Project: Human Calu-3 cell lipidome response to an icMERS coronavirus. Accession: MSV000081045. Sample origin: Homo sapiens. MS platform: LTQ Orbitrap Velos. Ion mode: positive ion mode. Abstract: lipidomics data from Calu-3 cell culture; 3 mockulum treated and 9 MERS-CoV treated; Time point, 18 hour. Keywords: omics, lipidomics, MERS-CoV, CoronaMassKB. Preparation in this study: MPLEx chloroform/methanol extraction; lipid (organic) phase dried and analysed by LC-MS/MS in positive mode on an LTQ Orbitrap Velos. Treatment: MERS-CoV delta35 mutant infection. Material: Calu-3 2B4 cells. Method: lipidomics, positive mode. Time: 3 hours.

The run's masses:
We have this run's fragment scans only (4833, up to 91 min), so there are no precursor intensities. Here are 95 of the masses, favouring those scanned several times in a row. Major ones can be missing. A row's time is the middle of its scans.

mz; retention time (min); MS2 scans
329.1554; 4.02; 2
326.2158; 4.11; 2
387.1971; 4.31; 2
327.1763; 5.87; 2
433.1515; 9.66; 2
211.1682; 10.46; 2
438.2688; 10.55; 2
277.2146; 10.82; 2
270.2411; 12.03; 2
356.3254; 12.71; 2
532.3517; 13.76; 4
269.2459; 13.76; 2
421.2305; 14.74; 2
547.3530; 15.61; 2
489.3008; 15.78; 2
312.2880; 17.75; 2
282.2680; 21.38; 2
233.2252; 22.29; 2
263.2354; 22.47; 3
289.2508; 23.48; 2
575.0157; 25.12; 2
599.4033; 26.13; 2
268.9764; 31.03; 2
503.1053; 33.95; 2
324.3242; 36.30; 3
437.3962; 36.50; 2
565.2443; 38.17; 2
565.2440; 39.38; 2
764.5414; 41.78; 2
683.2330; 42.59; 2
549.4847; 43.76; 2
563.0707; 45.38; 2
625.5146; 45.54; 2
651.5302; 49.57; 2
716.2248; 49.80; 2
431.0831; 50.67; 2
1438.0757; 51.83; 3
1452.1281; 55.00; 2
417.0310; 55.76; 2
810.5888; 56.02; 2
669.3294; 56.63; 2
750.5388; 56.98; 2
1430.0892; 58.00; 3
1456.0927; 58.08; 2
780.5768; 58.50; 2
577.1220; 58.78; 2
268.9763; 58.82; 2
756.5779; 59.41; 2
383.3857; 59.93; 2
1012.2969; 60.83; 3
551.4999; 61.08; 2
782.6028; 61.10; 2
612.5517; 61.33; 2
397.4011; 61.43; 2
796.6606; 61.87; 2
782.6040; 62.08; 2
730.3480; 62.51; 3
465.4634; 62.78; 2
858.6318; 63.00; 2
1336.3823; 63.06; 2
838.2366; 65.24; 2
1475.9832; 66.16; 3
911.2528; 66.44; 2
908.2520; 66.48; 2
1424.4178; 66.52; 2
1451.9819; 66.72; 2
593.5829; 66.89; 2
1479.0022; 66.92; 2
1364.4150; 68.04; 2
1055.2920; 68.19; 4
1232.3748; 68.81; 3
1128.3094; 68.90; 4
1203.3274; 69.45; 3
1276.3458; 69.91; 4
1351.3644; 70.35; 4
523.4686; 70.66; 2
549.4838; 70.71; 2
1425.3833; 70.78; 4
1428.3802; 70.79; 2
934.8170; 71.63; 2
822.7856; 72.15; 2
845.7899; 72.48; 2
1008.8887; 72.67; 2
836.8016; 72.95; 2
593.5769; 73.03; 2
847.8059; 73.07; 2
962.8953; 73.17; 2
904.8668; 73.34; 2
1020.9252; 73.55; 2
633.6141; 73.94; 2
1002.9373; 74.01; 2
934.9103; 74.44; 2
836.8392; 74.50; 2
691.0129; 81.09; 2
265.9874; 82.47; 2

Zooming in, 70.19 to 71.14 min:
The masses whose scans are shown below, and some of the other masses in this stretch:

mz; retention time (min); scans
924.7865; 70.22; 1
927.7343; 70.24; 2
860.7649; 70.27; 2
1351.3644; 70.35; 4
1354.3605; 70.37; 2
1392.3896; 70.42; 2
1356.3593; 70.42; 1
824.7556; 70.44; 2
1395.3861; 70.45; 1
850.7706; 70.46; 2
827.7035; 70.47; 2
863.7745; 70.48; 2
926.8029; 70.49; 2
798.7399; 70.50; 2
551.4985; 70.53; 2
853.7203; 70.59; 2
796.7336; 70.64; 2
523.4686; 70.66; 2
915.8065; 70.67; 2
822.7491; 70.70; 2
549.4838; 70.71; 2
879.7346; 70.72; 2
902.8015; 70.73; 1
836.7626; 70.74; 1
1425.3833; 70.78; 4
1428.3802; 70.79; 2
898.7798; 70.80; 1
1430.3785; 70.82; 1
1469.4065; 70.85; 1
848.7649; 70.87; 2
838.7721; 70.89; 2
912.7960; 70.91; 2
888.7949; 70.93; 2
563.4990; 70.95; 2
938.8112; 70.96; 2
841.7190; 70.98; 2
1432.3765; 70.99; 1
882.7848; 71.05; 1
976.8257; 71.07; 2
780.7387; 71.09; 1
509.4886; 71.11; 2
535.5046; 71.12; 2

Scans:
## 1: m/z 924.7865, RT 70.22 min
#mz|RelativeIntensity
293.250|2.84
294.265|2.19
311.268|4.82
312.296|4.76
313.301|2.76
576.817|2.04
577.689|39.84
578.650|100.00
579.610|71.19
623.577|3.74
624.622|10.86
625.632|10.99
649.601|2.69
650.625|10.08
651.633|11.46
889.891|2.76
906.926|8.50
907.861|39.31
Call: Best ion formula, uncertain: C59H104NO6+. The selected precursor is its M+2 isotope peak.

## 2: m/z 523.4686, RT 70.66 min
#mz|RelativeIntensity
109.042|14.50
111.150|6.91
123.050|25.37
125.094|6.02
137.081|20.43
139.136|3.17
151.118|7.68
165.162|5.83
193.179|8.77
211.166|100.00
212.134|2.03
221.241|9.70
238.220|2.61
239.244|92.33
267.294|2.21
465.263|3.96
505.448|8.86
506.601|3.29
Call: Composition C33H63O4+; not identified further. This scan alone may not settle the call.

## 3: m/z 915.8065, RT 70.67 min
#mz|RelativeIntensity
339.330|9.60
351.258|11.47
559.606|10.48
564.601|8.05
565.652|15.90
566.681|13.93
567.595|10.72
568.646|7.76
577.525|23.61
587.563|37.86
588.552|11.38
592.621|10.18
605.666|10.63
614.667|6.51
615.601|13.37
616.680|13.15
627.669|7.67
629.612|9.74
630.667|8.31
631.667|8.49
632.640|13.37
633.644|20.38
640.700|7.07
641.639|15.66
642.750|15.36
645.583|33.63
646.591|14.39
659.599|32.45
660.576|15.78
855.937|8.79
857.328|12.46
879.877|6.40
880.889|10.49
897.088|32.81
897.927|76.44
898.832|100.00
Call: Best ion formula, uncertain: C57H107N2O6+. This ion alone may not settle the call.

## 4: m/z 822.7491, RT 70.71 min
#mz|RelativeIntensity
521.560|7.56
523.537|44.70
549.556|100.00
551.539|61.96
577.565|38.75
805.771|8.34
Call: Best ion formula, uncertain: C51H100NO6+. This scan alone may not settle the call.

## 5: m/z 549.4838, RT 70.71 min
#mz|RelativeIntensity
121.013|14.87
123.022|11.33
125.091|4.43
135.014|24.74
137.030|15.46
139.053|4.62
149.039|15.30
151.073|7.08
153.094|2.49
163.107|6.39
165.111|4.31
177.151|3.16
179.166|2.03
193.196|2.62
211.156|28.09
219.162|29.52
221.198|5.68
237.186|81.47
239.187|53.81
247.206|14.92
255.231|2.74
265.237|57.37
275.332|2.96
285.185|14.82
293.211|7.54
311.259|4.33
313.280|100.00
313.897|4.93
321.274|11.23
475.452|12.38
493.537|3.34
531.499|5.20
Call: Composition C35H65O4+; not identified further. This scan alone may not settle the call.

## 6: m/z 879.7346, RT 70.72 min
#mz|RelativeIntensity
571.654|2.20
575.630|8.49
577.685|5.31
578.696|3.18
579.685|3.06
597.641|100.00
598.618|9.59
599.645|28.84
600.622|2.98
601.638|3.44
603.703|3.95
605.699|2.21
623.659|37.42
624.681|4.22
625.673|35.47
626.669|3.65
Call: Composition C55H100NaO6+; not identified further. This scan alone may not settle the call.

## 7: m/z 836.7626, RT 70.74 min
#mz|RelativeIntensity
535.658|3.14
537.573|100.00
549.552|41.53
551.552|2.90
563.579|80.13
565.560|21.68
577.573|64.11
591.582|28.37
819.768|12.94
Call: Best ion formula, uncertain: C52H102NO6+. This scan alone may not settle the call.

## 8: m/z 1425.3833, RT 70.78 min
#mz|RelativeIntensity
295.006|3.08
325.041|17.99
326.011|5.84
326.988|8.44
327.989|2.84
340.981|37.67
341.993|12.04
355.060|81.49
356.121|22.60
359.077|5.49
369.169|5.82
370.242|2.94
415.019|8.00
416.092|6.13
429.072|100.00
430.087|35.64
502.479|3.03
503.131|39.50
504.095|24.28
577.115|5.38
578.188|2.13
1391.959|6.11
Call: Likely siloxane background ion. This scan alone may not settle the call.

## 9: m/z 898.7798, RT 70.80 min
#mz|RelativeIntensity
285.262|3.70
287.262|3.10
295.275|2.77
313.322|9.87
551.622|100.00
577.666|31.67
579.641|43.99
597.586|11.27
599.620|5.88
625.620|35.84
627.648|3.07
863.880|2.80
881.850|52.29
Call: Best ion formula, uncertain: C57H104NO6+.

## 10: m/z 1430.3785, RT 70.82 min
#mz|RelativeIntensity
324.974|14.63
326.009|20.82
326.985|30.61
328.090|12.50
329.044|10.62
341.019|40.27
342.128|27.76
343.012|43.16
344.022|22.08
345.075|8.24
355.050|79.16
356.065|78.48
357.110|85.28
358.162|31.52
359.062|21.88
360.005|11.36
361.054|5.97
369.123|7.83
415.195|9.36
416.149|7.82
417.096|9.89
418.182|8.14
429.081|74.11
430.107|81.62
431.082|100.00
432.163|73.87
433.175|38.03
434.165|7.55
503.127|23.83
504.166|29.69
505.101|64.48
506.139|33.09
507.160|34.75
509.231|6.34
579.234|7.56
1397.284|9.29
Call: Likely siloxane background ion. This scan alone may not settle the call.

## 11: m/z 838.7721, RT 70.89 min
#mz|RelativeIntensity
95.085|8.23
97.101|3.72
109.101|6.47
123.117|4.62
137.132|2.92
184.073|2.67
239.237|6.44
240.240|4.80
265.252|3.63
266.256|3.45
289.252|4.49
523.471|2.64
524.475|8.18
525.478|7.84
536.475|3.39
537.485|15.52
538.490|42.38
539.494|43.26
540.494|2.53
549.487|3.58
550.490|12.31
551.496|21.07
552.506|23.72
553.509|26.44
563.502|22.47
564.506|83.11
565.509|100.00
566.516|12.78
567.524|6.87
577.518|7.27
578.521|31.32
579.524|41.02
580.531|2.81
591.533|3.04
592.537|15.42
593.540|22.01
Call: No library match. Formula: undetermined. Small ions: 109.101 C8H13+, 95.085 C7H11+.

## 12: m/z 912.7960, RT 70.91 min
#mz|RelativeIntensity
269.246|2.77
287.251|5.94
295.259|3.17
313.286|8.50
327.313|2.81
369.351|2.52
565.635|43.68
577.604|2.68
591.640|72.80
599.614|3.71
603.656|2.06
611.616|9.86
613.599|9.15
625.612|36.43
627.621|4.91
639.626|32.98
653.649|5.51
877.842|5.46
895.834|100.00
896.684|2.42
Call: Best ion formula, uncertain: C58H106NO6+.

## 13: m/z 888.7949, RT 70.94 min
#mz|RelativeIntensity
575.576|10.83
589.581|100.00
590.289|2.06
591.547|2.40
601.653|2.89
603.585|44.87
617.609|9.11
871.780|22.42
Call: Best ion formula, uncertain: C56H106NO6+. This scan alone may not settle the call.

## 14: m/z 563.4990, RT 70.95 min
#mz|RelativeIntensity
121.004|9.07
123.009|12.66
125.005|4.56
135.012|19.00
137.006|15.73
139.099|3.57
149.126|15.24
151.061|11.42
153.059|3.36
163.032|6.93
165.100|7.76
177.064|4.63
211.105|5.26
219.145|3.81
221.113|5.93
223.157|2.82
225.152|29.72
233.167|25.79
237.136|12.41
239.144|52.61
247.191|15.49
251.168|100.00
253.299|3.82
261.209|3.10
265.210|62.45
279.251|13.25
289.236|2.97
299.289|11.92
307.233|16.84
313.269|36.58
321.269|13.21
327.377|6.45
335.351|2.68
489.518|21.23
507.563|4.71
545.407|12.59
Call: Composition C36H67O4+; not identified further. This scan alone may not settle the call.

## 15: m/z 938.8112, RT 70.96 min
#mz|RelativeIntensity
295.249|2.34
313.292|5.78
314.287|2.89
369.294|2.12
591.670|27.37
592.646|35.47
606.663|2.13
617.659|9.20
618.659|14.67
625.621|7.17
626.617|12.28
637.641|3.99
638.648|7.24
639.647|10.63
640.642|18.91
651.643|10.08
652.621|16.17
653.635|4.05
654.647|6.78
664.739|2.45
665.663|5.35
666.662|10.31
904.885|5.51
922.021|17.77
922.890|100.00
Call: Best ion formula, uncertain: C60H108NO6+. This scan alone may not settle the call.

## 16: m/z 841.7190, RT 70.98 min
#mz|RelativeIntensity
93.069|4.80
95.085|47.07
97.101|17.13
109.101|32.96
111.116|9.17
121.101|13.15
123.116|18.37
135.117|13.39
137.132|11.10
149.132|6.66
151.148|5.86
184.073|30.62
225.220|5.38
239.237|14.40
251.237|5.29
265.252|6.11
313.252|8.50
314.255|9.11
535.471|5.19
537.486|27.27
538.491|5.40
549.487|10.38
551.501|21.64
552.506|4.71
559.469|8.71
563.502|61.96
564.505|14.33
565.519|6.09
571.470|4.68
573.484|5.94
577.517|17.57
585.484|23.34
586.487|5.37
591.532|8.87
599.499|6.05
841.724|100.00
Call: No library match. Formula: undetermined. Small ions: 151.148 C11H19+, 149.132 C11H17+, 137.132 C10H17+, 135.117 C10H15+, 123.116 C9H15+, 121.101 C9H13+, 111.116 C8H15+, 109.101 C8H13+, 97.101 C7H13+, 95.085 C7H11+, 93.069 C7H9+.

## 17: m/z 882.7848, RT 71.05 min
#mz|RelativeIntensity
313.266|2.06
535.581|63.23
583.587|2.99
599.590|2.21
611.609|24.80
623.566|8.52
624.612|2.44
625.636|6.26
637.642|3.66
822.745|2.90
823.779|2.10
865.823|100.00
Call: Best ion formula, uncertain: C57H104NO5+. This scan alone may not settle the call.

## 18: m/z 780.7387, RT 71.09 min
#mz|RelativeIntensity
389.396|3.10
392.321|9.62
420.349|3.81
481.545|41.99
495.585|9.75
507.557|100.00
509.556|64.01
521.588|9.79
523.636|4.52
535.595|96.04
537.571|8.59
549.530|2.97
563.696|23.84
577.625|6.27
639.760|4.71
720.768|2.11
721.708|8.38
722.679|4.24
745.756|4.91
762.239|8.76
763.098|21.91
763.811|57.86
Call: Best ion formula, uncertain: C49H98NO5+.

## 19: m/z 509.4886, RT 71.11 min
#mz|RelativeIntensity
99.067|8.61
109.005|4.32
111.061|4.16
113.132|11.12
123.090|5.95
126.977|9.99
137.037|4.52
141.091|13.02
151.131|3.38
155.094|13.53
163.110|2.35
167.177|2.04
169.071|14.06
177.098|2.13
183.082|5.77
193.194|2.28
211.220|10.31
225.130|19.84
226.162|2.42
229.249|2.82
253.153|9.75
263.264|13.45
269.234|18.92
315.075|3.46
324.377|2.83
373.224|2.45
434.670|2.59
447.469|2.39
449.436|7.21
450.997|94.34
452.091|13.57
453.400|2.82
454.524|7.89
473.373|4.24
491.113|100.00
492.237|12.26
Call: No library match. Formula: undetermined. Small ions: 141.091 C8H13O2+, 113.132 C8H17+.

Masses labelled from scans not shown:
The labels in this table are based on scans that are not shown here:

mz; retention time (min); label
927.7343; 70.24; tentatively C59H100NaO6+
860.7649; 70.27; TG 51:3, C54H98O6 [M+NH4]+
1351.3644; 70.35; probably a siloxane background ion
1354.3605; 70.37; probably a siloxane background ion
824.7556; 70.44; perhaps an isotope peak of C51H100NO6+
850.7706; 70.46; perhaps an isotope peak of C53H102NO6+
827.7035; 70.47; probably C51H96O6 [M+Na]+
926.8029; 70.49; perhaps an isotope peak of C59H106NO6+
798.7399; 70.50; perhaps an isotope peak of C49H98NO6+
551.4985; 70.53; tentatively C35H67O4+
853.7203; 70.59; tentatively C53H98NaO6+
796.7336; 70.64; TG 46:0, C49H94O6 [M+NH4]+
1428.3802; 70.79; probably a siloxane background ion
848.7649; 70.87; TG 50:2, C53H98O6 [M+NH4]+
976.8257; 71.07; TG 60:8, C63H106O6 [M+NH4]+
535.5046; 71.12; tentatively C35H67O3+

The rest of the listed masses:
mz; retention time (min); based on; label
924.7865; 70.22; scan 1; perhaps an isotope peak of C59H104NO6+
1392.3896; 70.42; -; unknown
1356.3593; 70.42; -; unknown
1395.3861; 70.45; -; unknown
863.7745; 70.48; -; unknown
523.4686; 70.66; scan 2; probably C33H63O4+
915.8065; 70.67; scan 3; tentatively C57H107N2O6+
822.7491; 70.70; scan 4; tentatively C51H100NO6+
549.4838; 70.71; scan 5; probably C35H65O4+
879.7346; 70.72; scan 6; probably C55H100NaO6+
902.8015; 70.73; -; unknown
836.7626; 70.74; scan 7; tentatively C52H102NO6+
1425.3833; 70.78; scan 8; probably a siloxane background ion
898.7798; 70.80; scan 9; tentatively C57H104NO6+
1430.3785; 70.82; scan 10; probably a siloxane background ion
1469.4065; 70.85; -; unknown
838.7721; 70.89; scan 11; unknown
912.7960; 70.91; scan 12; tentatively C58H106NO6+
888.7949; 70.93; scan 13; tentatively C56H106NO6+
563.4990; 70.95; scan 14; probably C36H67O4+
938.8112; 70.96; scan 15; tentatively C60H108NO6+
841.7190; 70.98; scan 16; unknown
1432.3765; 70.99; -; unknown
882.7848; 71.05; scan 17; tentatively C57H104NO5+
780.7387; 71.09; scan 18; tentatively C49H98NO5+
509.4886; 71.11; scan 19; unknown